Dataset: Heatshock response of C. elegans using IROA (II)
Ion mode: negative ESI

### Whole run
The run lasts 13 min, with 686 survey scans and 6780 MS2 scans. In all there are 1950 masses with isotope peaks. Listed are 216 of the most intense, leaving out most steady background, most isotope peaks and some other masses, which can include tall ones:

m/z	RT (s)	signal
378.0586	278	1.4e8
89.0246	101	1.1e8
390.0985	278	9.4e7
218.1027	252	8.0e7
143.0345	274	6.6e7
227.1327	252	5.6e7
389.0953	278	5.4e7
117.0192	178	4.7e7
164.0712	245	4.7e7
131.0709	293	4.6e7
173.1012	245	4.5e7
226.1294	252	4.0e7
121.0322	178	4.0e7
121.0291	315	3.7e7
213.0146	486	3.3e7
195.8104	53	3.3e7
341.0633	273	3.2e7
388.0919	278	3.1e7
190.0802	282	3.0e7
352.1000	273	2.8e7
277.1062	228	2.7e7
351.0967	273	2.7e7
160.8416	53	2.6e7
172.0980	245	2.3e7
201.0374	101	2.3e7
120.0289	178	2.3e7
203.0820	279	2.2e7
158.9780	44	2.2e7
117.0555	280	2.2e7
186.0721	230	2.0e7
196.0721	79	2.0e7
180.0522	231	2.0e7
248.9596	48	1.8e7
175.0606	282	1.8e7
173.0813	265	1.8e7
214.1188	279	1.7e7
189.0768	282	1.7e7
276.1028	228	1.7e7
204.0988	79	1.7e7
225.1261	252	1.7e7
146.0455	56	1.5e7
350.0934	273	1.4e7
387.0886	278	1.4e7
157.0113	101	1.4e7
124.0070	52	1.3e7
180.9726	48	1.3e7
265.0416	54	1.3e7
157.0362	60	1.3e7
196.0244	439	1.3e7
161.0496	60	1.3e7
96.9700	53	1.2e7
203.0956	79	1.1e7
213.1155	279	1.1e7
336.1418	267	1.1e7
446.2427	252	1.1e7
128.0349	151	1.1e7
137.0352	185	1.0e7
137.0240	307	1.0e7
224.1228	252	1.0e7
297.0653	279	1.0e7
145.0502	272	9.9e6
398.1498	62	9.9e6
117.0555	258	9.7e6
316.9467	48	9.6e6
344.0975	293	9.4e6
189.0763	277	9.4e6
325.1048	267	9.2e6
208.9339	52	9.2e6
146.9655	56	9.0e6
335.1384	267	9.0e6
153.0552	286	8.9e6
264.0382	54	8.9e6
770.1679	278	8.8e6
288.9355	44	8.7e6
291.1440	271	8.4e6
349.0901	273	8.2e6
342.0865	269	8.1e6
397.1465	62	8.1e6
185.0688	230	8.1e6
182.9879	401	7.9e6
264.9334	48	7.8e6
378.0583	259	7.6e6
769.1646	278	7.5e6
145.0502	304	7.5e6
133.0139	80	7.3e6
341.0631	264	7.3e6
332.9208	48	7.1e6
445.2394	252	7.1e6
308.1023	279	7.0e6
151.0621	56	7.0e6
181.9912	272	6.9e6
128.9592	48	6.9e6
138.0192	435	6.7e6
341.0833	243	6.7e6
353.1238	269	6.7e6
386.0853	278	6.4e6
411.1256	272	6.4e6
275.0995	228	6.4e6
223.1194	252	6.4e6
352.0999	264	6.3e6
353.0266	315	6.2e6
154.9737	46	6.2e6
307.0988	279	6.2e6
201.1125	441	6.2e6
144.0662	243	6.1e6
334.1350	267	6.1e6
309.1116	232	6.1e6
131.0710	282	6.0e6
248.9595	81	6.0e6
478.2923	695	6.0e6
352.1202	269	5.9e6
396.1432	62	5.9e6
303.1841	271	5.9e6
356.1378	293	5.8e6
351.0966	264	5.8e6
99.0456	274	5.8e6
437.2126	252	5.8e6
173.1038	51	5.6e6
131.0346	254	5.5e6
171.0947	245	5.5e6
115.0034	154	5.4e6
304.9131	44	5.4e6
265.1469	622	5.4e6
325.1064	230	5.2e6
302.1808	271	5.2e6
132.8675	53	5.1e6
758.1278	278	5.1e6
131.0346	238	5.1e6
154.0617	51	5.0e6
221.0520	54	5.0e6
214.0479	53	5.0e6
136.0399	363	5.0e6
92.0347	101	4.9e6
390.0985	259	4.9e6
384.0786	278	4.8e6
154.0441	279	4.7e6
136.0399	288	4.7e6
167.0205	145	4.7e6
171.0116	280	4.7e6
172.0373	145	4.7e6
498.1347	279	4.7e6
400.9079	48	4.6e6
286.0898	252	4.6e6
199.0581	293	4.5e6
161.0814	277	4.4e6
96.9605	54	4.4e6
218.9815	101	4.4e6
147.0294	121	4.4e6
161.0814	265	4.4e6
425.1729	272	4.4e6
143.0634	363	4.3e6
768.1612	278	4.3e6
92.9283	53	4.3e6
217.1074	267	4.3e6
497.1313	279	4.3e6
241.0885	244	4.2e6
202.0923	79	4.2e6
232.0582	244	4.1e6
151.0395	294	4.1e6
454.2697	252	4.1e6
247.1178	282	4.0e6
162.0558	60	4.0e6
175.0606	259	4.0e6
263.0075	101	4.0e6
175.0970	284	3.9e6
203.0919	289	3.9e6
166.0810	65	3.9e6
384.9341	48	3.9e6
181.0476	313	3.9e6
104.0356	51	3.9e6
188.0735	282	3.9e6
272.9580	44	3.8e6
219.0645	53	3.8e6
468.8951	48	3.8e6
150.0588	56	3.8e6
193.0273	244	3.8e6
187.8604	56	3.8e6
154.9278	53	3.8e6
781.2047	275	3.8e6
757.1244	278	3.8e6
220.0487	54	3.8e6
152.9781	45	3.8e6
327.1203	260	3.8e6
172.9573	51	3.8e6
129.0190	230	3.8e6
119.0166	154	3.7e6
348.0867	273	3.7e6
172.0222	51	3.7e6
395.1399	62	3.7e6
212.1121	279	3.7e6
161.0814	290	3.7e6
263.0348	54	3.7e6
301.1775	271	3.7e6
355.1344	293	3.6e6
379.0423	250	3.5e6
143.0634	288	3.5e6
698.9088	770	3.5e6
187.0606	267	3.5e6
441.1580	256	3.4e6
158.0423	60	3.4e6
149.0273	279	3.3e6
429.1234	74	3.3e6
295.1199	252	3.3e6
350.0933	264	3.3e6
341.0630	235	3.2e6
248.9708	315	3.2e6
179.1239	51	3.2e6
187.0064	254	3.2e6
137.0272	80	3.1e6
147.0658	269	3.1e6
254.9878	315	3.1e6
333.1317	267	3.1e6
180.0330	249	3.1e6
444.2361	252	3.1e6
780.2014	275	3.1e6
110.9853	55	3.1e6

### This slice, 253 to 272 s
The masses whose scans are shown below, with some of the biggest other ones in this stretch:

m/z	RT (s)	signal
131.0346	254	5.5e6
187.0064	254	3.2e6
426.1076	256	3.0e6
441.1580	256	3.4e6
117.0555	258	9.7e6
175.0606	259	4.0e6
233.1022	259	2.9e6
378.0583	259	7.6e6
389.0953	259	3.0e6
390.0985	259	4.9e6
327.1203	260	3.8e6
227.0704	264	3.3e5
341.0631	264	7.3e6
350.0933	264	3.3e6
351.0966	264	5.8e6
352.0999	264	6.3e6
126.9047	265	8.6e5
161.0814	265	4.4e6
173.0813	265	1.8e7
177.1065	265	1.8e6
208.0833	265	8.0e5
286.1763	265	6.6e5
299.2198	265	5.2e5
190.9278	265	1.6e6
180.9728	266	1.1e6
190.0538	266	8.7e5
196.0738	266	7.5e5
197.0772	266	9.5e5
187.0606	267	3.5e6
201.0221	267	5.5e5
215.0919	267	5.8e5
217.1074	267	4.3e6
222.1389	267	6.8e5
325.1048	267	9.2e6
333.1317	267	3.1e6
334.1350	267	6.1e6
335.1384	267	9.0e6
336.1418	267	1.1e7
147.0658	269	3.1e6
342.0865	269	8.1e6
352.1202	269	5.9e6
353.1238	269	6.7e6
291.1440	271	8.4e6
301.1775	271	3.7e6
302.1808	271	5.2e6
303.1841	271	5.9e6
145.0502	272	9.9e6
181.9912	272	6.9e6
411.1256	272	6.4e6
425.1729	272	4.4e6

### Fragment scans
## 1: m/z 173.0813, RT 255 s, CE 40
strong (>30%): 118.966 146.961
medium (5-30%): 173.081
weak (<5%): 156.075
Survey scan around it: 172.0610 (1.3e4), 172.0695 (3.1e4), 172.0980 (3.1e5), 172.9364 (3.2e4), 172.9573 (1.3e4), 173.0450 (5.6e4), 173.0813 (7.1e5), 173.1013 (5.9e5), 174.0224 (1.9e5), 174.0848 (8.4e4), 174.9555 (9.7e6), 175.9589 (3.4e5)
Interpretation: The ion is C8H13O4-. This scan alone may not settle the call. Some main peaks are unassigned, so the spectrum may be mixed. The spectrum may be mixed.

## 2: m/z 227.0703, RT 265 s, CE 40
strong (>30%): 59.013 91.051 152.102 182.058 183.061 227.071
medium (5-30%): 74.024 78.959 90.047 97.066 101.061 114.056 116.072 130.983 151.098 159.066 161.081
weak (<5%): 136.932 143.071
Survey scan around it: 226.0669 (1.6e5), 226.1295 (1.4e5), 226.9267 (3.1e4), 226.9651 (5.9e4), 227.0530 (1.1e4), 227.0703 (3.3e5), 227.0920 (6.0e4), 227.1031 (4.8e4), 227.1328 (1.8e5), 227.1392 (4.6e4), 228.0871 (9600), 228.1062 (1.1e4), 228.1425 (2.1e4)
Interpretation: Unknown. The spectrum may be mixed.

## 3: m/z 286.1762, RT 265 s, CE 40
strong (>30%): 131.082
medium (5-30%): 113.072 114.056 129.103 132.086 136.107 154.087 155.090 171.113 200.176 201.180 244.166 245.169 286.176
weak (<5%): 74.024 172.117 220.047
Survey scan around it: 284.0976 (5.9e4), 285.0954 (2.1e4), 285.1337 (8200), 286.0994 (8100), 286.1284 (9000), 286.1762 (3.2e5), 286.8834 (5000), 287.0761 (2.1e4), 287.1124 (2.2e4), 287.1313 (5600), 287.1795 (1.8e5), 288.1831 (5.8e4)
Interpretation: Unassigned.

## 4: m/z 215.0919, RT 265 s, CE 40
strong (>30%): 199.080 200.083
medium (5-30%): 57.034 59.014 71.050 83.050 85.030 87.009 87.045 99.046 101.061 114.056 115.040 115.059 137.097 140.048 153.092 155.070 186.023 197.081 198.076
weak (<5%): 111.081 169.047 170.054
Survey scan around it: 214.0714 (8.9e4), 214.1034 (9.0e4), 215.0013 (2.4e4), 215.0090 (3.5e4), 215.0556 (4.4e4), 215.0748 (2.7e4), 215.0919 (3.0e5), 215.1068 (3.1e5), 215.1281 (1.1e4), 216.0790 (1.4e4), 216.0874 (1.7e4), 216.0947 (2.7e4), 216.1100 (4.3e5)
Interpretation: Best ion formula, uncertain: C10H15O5-. Some main peaks are unassigned, so the spectrum may be mixed. The spectrum may be mixed.

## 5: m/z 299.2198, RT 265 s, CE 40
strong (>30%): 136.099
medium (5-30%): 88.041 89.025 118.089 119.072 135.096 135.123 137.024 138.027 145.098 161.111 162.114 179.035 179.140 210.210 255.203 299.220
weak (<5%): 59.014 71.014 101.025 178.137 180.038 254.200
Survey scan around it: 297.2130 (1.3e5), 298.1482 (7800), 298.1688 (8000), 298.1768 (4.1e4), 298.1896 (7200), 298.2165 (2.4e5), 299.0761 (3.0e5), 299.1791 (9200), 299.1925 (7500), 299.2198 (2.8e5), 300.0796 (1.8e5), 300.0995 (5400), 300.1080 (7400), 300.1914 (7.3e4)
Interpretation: Not annotated. The spectrum may be mixed.

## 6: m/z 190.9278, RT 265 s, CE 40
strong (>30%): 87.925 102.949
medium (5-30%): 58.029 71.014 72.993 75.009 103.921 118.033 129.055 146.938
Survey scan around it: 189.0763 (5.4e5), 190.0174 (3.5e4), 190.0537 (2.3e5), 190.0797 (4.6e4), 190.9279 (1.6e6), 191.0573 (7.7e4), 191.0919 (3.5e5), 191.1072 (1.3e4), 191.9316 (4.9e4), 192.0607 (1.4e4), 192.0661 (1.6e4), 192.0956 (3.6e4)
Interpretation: Likely inorganic or metal-containing ion. Confidence 0.80.

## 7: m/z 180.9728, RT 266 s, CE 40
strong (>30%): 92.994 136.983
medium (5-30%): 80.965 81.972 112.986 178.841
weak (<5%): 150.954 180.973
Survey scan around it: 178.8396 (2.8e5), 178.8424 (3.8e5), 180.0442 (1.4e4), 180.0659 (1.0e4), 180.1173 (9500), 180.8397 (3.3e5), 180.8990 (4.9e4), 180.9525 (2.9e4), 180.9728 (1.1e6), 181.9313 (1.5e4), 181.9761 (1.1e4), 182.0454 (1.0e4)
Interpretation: Likely inorganic or metal-containing ion. Confidence 0.80.

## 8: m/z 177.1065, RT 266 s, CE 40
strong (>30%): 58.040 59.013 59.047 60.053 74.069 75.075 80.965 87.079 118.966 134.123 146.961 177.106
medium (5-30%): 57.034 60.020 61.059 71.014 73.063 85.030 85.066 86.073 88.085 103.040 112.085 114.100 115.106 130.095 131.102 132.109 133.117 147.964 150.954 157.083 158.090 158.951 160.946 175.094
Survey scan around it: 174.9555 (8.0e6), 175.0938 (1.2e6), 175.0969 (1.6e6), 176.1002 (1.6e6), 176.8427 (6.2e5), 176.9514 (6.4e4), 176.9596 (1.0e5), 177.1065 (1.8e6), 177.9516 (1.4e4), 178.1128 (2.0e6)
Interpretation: Losses from the precursor: CO2 to 133.117, CH2O2 to 131.102.

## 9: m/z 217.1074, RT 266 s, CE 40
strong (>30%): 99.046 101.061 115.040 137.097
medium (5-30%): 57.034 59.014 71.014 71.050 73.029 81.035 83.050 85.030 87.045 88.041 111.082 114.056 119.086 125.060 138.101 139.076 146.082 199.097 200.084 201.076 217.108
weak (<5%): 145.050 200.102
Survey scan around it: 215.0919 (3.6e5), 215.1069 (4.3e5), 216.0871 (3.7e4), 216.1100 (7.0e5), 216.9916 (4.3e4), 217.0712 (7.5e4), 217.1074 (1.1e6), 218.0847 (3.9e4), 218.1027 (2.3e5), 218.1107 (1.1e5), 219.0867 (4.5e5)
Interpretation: The ion is C10H17O5-. Confidence 1.00.
Peak assignments:
- 57.034 C3H5O-
- 59.014 C2H3O2-
- 71.014 C3H3O2-
- 71.050 C4H7O-
- 73.029 C3H5O2-
- 81.035 C5H5O-
- 83.050 C5H7O-
- 85.030 C4H5O2-
- 87.045 C4H7O2-
- 99.046 C5H7O2-
- 101.061 C5H9O2-
- 111.082 C7H11O-
- 115.040 C5H7O3-
- 119.086 C9H11-
- 125.060 C7H9O2- (loss of C3H8O3)
- 137.097 C9H13O- (loss of CH4O4)
- 139.076 C8H11O2- (loss of C2H6O3)
- 145.050 C6H9O4- (loss of C4H8O)
- 199.097 C10H15O4- (loss of H2O)
- 201.076 C9H13O5- (loss of CH4)
- 217.108 C10H17O5- precursor

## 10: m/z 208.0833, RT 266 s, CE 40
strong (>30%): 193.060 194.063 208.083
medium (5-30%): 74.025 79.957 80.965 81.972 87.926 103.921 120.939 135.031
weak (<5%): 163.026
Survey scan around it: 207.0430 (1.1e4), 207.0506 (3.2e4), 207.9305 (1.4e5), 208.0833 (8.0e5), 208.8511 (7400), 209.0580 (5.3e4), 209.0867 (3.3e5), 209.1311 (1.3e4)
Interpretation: Not annotated.

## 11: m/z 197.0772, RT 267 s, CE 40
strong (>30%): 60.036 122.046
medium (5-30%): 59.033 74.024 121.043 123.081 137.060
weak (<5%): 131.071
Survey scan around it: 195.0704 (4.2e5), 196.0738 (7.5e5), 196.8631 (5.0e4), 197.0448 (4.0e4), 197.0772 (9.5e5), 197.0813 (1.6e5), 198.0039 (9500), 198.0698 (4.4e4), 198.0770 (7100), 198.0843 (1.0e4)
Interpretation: Losses from the precursor: C2H5NO2 to 122.046.

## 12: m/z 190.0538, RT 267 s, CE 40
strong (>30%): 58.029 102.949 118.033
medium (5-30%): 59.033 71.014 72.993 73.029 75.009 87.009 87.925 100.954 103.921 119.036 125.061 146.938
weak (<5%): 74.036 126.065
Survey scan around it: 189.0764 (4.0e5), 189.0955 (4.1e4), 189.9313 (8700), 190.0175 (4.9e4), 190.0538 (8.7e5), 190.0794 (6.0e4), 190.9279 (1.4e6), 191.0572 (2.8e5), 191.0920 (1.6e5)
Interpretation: No confident match or formula.

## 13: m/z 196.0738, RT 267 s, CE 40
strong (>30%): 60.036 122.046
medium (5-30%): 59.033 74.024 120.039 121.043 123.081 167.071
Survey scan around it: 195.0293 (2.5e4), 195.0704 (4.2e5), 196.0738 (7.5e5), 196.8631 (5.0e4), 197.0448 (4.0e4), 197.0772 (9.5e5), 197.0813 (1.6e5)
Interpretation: Losses from the precursor: C2H5NO2 to 121.043.

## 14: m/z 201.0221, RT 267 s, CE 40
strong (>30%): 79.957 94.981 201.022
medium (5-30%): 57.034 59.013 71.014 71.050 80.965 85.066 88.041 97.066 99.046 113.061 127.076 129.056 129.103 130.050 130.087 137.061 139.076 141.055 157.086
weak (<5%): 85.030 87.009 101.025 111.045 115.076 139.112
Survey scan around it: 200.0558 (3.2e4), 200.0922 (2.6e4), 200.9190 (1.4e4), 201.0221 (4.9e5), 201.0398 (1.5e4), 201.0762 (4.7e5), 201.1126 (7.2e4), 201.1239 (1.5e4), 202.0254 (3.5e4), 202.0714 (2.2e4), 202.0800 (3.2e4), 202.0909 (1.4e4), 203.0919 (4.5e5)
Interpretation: Best ion formula, uncertain: C8H9O4S-. Confidence 0.60. The spectrum may be mixed.
Peak assignments:
- 57.034 C3H5O-
- 59.013 C2H3O2-
- 71.014 C3H3O2-
- 71.050 C4H7O-
- 80.965 HO3S-
- 85.030 C4H5O2-
- 85.066 C5H9O-
- 87.009 C3H3O3-
- 94.981 CH3O3S-
- 97.066 C6H9O-
- 99.046 C5H7O2-
- 101.025 C4H5O3- (loss of C4H4OS)
- 111.045 C6H7O2- (loss of C2H2O2S)
- 113.061 C6H9O2- (loss of C2O2S)
- 129.056 C6H9O3- (loss of C2OS)
- 137.061 C8H9O2- (loss of O2S)
- 141.055 C7H9O3- (loss of COS)
- 201.022 C8H9O4S- precursor

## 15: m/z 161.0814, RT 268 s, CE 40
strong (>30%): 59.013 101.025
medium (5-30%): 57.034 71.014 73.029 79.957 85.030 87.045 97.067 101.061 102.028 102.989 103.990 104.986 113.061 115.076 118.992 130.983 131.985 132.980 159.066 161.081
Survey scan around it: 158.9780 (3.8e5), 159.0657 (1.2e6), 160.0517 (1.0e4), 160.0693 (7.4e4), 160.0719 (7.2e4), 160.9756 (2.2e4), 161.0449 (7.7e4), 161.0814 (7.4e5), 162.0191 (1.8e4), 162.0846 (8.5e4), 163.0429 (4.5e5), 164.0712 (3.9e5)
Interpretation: The ion is C7H13O4-. Confidence 0.97.
Peak assignments:
- 57.034 C3H5O-
- 59.013 C2H3O2-
- 71.014 C3H3O2- (loss of C4H10O2)
- 73.029 C3H5O2- (loss of C4H8O2)
- 85.030 C4H5O2- (loss of C3H8O2)
- 87.045 C4H7O2- (loss of C3H6O2)
- 97.067 C6H9O- (loss of CH2O2 + H2O)
- 101.025 C4H5O3- (loss of C3H8O)
- 101.061 C5H9O2- (loss of C2H4O2)
- 113.061 C6H9O2- (loss of CH4O2)
- 115.076 C6H11O2- (loss of CH2O2)
- 161.081 C7H13O4- precursor

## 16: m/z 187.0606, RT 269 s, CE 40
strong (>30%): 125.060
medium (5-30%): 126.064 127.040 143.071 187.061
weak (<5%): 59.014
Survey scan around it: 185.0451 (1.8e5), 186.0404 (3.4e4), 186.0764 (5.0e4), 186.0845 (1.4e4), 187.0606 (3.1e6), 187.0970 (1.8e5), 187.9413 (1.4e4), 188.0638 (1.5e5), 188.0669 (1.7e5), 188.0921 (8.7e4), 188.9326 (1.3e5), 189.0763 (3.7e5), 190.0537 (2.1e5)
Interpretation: Ion C8H11O5-, likely [M-H]- of C8H12O5; structure open. Confidence 0.90.
Peak assignments:
- 59.014 C2H3O2-
- 125.060 C7H9O2- (loss of CH2O3)
- 127.040 C6H7O3- (loss of C2H4O2)
- 143.071 C7H11O3- (loss of CO2)
- 187.061 C8H11O5- precursor

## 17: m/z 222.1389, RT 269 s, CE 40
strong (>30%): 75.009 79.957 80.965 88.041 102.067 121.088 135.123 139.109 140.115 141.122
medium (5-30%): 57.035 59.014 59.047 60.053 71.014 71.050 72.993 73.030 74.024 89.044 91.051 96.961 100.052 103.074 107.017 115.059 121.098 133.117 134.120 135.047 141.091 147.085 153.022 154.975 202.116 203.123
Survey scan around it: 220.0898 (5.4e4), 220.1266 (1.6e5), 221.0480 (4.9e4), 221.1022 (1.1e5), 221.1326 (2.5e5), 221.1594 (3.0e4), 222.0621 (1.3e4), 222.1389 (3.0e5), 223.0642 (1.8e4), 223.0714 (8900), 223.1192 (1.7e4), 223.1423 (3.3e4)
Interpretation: Unassigned.

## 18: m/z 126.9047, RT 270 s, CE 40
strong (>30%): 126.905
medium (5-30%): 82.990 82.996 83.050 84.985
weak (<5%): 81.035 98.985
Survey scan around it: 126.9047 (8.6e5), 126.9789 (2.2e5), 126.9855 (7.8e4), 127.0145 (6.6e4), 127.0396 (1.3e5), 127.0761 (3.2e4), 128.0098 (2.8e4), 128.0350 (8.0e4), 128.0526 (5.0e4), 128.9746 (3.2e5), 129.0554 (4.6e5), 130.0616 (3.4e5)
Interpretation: No annotation.

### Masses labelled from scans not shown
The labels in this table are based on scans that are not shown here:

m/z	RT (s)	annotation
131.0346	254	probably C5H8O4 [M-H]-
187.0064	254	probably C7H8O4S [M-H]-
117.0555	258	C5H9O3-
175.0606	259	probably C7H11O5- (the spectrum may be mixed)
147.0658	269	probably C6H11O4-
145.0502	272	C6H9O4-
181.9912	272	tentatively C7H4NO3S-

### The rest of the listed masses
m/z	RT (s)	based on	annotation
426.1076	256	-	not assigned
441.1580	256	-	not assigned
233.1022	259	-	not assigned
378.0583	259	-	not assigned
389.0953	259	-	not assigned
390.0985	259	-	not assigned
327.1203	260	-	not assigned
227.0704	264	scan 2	not assigned
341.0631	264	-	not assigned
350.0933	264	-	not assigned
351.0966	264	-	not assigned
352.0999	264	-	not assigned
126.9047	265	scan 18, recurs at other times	not assigned (perhaps background, or a peak's tail)
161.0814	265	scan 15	C7H13O4-
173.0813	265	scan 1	probably C8H13O4- (the spectrum may be mixed)
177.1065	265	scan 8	not assigned
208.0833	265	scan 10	not assigned
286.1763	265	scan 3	not assigned
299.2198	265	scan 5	not assigned
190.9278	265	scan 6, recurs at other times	probably an inorganic or metal-containing ion (perhaps background, or a peak's tail)
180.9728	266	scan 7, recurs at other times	probably an inorganic or metal-containing ion (perhaps background, or a peak's tail)
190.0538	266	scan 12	not assigned
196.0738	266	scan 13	not assigned
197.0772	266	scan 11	not assigned
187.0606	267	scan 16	probably C8H12O5 [M-H]-
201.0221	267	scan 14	tentatively C8H9O4S- (the spectrum may be mixed)
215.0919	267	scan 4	tentatively C10H15O5- (the spectrum may be mixed)
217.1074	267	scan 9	C10H17O5-
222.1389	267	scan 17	not assigned
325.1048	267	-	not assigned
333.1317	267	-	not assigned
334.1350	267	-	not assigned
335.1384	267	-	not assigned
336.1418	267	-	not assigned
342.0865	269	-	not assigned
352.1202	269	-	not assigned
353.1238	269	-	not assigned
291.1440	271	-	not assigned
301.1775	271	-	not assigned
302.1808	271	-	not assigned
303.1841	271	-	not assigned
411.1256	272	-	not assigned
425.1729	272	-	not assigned